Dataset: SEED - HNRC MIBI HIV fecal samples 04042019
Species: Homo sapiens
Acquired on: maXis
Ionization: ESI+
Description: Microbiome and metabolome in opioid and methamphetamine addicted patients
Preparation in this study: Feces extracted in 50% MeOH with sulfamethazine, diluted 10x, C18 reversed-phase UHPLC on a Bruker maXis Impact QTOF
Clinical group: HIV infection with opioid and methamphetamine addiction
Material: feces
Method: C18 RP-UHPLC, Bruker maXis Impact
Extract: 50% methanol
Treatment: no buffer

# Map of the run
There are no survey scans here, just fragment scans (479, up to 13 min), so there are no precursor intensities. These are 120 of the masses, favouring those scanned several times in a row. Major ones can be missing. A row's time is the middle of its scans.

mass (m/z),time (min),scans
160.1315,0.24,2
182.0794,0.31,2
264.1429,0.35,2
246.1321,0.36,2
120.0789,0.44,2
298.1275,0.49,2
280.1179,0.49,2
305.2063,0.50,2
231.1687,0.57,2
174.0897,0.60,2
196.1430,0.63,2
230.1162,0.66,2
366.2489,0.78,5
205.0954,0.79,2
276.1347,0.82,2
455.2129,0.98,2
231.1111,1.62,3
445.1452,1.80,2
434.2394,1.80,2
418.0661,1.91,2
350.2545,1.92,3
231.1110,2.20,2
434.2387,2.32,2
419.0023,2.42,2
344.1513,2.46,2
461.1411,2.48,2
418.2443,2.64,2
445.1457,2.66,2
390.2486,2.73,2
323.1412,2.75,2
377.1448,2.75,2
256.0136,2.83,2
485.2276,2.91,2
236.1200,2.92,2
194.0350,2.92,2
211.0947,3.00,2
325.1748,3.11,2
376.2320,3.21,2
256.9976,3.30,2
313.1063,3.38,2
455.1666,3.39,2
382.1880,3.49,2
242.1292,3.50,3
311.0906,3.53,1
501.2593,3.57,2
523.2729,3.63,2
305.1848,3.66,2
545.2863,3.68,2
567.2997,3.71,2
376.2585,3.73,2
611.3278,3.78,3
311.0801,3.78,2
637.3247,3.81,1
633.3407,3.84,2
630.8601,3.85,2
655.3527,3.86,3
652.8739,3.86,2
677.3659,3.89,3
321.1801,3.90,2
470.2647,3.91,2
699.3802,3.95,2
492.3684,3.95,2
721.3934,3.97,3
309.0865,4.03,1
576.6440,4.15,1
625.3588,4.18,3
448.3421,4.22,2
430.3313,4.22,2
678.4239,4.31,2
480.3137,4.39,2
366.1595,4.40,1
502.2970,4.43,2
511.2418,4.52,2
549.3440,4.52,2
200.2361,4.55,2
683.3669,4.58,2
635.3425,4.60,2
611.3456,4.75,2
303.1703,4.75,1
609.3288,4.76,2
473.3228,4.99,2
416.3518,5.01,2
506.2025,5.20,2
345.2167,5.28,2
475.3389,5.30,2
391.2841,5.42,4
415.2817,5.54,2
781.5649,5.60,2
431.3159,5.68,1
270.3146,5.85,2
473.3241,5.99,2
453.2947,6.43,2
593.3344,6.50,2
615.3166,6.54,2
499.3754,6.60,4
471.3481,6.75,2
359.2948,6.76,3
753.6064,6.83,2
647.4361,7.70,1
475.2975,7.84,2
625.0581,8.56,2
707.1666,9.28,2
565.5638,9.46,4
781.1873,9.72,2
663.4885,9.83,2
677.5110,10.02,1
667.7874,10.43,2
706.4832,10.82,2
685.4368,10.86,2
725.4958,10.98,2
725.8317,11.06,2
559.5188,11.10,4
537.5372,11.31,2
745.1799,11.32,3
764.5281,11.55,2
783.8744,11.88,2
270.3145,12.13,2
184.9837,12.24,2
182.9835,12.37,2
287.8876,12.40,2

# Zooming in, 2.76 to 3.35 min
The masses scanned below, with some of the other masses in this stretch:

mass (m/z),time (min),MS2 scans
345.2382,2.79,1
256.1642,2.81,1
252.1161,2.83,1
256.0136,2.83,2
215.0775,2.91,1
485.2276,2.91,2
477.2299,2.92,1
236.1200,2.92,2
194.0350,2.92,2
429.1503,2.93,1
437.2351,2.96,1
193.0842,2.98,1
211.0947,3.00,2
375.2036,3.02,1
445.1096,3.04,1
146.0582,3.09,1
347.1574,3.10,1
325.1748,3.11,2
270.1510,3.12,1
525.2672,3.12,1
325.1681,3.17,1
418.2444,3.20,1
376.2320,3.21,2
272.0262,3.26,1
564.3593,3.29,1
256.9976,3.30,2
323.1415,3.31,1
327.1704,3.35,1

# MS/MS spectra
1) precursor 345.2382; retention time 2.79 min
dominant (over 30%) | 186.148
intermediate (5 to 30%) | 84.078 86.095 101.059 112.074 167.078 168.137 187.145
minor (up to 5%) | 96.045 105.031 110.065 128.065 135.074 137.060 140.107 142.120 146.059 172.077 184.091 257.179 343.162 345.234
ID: C17H33N2O5+; most likely C17H32N2O5 as [M+H]+. No structure assigned.
Fragment ions: m/z 345.234 C17H33N2O5+ (precursor) | m/z 186.148 C10H20NO2+ | m/z 168.137 C10H18NO+ | m/z 112.074 C6H10NO+ | m/z 101.059 C5H9O2+ | m/z 86.095 C5H12N+

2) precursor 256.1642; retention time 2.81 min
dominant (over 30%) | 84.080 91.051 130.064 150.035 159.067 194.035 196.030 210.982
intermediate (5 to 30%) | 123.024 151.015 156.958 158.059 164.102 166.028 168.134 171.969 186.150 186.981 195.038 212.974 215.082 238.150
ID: Small ions: 84.080 C5H10N+.

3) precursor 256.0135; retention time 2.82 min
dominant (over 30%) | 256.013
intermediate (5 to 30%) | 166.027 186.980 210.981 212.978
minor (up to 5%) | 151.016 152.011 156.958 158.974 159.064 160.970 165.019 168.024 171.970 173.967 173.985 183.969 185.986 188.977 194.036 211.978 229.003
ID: Level 3: C9H7Cl2N5 | [M+H]+ | lamotrigine or isomer | Nc1nnc(-c2cccc(Cl)c2Cl)c(N)n1.
Fragment ions: m/z 256.013 C9H8Cl2N5+ (precursor) | m/z 229.003 C8H7Cl2N4+ | m/z 186.980 C7H5Cl2N2+ | m/z 173.985 C7H6Cl2N+ | m/z 171.970 C7H4Cl2N+ | m/z 166.027 C8H7ClN2+• | m/z 165.019 C8H6ClN2+

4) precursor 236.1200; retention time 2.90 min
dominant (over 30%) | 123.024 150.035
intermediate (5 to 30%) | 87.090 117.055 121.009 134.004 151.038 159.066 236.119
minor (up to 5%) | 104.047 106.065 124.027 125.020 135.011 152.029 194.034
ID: C12H18N3S+; most likely C12H17N3S as [M+H]+. No structure assigned.
Fragment ions: m/z 236.119 C12H18N3S+ (precursor) | m/z 150.035 C8H8NS+ | m/z 134.004 C7H4NS+ | m/z 123.024 C7H7S+ | m/z 121.009 C7H5S+ | m/z 87.090 C4H11N2+
Structure candidates for C12H17N3S [M+H]+, most likely first: (2-methylsulfanylphenyl)-piperazin-1-ylmethanimine, CSc1ccccc1C(=N)N1CCNCC1: 45% | something else: 55%

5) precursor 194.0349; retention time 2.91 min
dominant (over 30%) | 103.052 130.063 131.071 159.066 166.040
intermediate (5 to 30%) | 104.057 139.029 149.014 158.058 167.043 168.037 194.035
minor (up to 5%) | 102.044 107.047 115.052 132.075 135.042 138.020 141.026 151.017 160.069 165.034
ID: Composition C10H9ClNO+; not identified further.
Fragment ions: m/z 194.035 C10H9ClNO+ (precursor) | m/z 166.040 C9H9ClN+ | m/z 159.066 C10H9NO+• | m/z 158.058 C10H8NO+ | m/z 149.014 C9H6Cl+ | m/z 139.029 C8H8Cl+ | m/z 131.071 C9H9N+• | m/z 130.063 C9H8N+ | m/z 103.052 C8H7+

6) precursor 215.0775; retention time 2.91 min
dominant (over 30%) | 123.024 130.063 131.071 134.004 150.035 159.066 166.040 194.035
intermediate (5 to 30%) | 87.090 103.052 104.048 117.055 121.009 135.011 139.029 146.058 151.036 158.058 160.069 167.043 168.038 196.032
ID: Small ions: 104.048 C7H6N+, 87.090 C4H11N2+.

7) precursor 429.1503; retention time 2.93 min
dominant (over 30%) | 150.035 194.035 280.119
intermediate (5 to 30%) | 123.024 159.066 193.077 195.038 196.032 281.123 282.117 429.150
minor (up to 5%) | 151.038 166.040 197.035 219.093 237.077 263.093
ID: Tentatively CSc1ccccc1C(=N)N1CCN(CCc2cc3c(cc2Cl)NC(=O)C3)CC1 (C22H25ClN4OS, [M+H]+). Likely class: Indoles and derivatives.
Fragment ions: m/z 429.150 C22H26ClN4OS+ (precursor) | m/z 280.119 C14H19ClN3O+ | m/z 196.032 C13H8S+• | m/z 150.035 C8H8NS+ | m/z 123.024 C7H7S+
Structure candidates for C22H25ClN4OS [M+H]+, most likely first: CSc1ccccc1C(=N)N1CCN(CCc2cc3c(cc2Cl)NC(=O)C3)CC1: 64% | something else: 36%

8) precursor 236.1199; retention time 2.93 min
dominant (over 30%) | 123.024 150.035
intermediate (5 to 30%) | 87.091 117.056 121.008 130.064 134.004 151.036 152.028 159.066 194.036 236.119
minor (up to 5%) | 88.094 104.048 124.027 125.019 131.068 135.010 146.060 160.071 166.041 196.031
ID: C12H18N3S+; most likely C12H17N3S as [M+H]+. No structure assigned.
Fragment ions: m/z 236.119 C12H18N3S+ (precursor) | m/z 150.035 C8H8NS+ | m/z 134.004 C7H4NS+ | m/z 130.064 C9H8N+ | m/z 123.024 C7H7S+ | m/z 104.048 C7H6N+ | m/z 87.091 C4H11N2+
Structure candidates for C12H17N3S [M+H]+, most likely first: (2-methylsulfanylphenyl)-piperazin-1-ylmethanimine, CSc1ccccc1C(=N)N1CCNCC1: 45% | something else: 55%

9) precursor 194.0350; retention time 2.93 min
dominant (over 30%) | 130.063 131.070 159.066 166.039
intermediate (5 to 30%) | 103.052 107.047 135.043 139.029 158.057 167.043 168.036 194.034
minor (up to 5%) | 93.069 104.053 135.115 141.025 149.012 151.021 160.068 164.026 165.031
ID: C10H9ClNO+; most likely C10H8ClNO as [M+H]+. No structure assigned.
Fragment ions: m/z 194.034 C10H9ClNO+ (precursor) | m/z 166.039 C9H9ClN+ | m/z 159.066 C10H9NO+• | m/z 158.057 C10H8NO+ | m/z 139.029 C8H8Cl+ | m/z 131.070 C9H9N+• | m/z 130.063 C9H8N+ | m/z 103.052 C8H7+

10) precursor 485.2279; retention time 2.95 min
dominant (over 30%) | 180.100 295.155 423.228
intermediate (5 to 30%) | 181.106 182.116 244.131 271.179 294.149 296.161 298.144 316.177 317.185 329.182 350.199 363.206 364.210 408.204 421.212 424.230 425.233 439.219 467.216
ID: Candidate ion formulas, none certain: C23H37N2O7S+ 0.10.

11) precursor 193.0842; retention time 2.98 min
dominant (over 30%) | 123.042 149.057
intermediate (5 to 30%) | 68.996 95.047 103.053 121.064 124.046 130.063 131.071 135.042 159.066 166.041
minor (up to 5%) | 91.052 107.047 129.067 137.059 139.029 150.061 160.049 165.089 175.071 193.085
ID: Composition C11H13O3+; not identified further.
Fragment ions: m/z 193.085 C11H13O3+ (precursor) | m/z 165.089 C10H13O2+ | m/z 149.057 C9H9O2+ | m/z 137.059 C8H9O2+ | m/z 135.042 C8H7O2+ | m/z 123.042 C7H7O2+ | m/z 121.064 C8H9O+ | m/z 107.047 C7H7O+ | m/z 103.053 C8H7+ | m/z 68.996 C3HO2+

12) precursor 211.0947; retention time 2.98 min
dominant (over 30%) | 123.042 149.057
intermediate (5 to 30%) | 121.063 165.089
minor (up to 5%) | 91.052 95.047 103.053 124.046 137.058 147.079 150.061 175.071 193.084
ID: Tentatively O=C(O)CCCCc1cc(O)cc(O)c1 (C11H14O4, [M+H]+).
Fragment ions: m/z 193.084 C11H13O3+ | m/z 165.089 C10H13O2+ | m/z 149.057 C9H9O2+ | m/z 123.042 C7H7O2+ | m/z 121.063 C8H9O+ | m/z 95.047 C6H7O+
Structure candidates for C11H14O4 [M+H]+, most likely first: O=C(O)CCCCc1cc(O)cc(O)c1: 59% | 5-34DiHydroxyPhenylValeric acid, O=C(O)CCCCc1ccc(O)c(O)c1: 6% | something else: 35%

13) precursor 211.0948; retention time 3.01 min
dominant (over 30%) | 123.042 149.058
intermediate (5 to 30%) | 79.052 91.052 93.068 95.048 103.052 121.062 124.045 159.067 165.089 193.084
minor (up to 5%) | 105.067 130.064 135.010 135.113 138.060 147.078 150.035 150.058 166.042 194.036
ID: Tentatively O=C(O)CCCCc1cc(O)cc(O)c1 (C11H14O4, [M+H]+).
Fragment ions: m/z 193.084 C11H13O3+ | m/z 165.089 C10H13O2+ | m/z 149.058 C9H9O2+ | m/z 123.042 C7H7O2+ | m/z 103.052 C8H7+ | m/z 95.048 C6H7O+ | m/z 93.068 C7H9+ | m/z 91.052 C7H7+
Structure candidates for C11H14O4 [M+H]+, most likely first: O=C(O)CCCCc1cc(O)cc(O)c1: 56% | 5-34DiHydroxyPhenylValeric acid, O=C(O)CCCCc1ccc(O)c(O)c1: 6% | something else: 38%

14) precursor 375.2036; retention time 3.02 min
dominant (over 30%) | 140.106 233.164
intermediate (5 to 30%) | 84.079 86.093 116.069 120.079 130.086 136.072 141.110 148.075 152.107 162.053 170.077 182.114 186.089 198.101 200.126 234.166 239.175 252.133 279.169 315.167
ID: Candidate ion formulas, none certain: C19H27N4O4+ 0.08. Small ions: 152.107 C9H14NO+, 130.086 C6H12NO2+, 120.079 C8H10N+, 116.069 C5H10NO2+, 84.079 C5H10N+.

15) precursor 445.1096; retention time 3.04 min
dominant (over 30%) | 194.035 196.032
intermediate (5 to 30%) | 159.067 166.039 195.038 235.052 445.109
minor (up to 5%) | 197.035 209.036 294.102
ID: C21H22ClN4O3S+; most likely C21H21ClN4O3S as [M+H]+. No structure assigned. Likely class: Benzothiazoles.
Fragment ions: m/z 445.109 C21H22ClN4O3S+ (precursor) | m/z 196.032 C13H8S+• | m/z 159.067 C7H12ClN2+
Structure candidates for C21H21ClN4O3S [M+H]+, most likely first: O=C1Cc2cc(CCN3CCN(C4=NS(=O)(=O)c5ccccc54)CC3)c(Cl)cc2N1: 43% | O=C1Cc2cc(CCN3CCN(C4=NS(=O)c5c(O)cccc54)CC3)c(Cl)cc2N1 (in silico): 3% | something else: 54%

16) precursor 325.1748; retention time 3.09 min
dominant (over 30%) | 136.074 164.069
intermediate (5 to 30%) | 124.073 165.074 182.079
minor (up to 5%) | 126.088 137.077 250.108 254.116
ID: Best ion formula, uncertain: C16H25N2O5+. This spectrum alone may not be enough to confirm it.
Fragment ions: m/z 182.079 C9H12NO3+ | m/z 164.069 C9H10NO2+ | m/z 136.074 C8H10NO+ | m/z 124.073 C7H10NO+

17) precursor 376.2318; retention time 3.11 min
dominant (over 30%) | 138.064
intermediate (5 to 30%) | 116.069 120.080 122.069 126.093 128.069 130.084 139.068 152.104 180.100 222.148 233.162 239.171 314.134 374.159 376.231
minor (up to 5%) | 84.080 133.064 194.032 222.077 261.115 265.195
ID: Small ions: 120.080 C8H10N+, 116.069 C5H10NO2+.

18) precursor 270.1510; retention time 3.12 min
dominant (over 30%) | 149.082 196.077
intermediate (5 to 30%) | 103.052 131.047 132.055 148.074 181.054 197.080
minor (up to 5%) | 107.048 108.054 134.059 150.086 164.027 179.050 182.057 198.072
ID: C14H24NO2S+; most likely C14H23NO2S as [M+H]+. No structure assigned.
Fragment ions: m/z 196.077 C10H14NOS+ | m/z 181.054 C9H11NOS+• | m/z 149.082 C9H11NO+• | m/z 148.074 C9H10NO+ | m/z 132.055 C9H8O+• | m/z 131.047 C9H7O+ | m/z 103.052 C8H7+

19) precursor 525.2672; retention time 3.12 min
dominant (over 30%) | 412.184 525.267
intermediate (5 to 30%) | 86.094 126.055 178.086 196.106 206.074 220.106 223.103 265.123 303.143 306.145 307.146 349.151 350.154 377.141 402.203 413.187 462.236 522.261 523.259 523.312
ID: Small ions: 126.055 C6H8NO2+.

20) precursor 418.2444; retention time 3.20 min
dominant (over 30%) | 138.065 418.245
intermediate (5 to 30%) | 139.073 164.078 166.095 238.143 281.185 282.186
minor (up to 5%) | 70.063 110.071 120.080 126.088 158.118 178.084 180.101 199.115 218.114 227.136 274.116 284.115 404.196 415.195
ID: Tentatively O=C1CC2(CCCC2)C(O)C(=O)N1CCCCN1CCN(c2ncc(O)cn2)CC1 (C21H31N5O4, [M+H]+). Likely class: Diazinanes.
Fragment ions: m/z 418.245 C21H32N5O4+ (precursor) | m/z 281.185 C15H25N2O3+ | m/z 274.116 C14H16N3O3+ | m/z 238.143 C13H20NO3+ | m/z 227.136 C11H19N2O3+ | m/z 180.101 C10H14NO2+ | m/z 178.084 C10H12NO2+ | m/z 166.095 C8H12N3O+ | m/z 139.073 C8H11O2+ | m/z 138.065 C6H8N3O+ | m/z 120.080 C8H10N+ | m/z 110.071 C5H8N3+
Structure candidates for C21H31N5O4 [M+H]+, most likely first: O=C1CC2(CCCC2)C(O)C(=O)N1CCCCN1CCN(c2ncc(O)cn2)CC1: 69% | something else: 31%

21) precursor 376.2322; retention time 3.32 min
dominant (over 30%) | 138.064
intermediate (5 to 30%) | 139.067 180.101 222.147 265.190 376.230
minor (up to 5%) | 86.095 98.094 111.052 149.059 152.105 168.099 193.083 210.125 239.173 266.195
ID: Best ion formula, uncertain: C19H30N5O3+.
Fragment ions: m/z 376.230 C19H30N5O3+ (precursor) | m/z 265.190 C15H25N2O2+ | m/z 222.147 C13H20NO2+ | m/z 180.101 C10H14NO2+ | m/z 168.099 C9H14NO2+ | m/z 152.105 C9H14NO+ | m/z 149.059 C9H9O2+ | m/z 138.064 C6H8N3O+
Structure candidates for C19H29N5O3 [M+H]+, most likely first: CC1(C)CC(=O)N(CCCCN2CCN(c3ncc(O)cn3)CC2)C(=O)C1: 40% | something else: 60%

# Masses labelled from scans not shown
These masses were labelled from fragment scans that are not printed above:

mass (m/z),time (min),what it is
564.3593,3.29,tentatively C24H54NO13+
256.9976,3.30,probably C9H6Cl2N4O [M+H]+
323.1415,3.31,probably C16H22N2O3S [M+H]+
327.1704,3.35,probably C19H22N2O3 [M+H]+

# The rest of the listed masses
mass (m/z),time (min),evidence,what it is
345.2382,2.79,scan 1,probably C17H32N2O5 [M+H]+
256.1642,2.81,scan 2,not assigned
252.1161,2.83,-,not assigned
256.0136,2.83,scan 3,"tentatively lamotrigine or an isomer, C9H7Cl2N5 [M+H]+"
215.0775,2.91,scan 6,not assigned
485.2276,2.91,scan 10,not assigned
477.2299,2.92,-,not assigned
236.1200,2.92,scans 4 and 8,probably C12H17N3S [M+H]+
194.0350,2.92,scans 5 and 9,probably C10H8ClNO [M+H]+
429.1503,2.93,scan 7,"tentatively CSc1ccccc1C(=N)N1CCN(CCc2cc3c(cc2Cl)NC(=O)C3)CC1, C22H25ClN4OS [M+H]+"
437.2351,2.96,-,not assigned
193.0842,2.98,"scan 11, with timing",probably [M+H-H2O]+ of the molecule that gives 211.0947 (tentatively O=C(O)CCCCc1cc(O)cc(O)c1)
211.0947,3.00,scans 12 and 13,"tentatively O=C(O)CCCCc1cc(O)cc(O)c1, C11H14O4 [M+H]+"
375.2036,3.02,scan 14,not assigned
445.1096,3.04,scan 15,probably C21H21ClN4O3S [M+H]+
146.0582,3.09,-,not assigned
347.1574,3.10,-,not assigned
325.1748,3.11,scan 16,tentatively C16H25N2O5+
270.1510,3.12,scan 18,probably C14H23NO2S [M+H]+
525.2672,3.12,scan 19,not assigned
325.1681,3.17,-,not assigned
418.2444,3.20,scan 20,"tentatively O=C1CC2(CCCC2)C(O)C(=O)N1CCCCN1CCN(c2ncc(O)cn2)CC1, C21H31N5O4 [M+H]+"
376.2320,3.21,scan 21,tentatively C19H30N5O3+
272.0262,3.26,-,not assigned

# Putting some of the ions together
- At 3.00 min, 2 masses probably come from one molecule, tentatively O=C(O)CCCCc1cc(O)cc(O)c1 (C11H14O4): 211.0947 [M+H]+ and 193.0842 [M+H-H2O]+.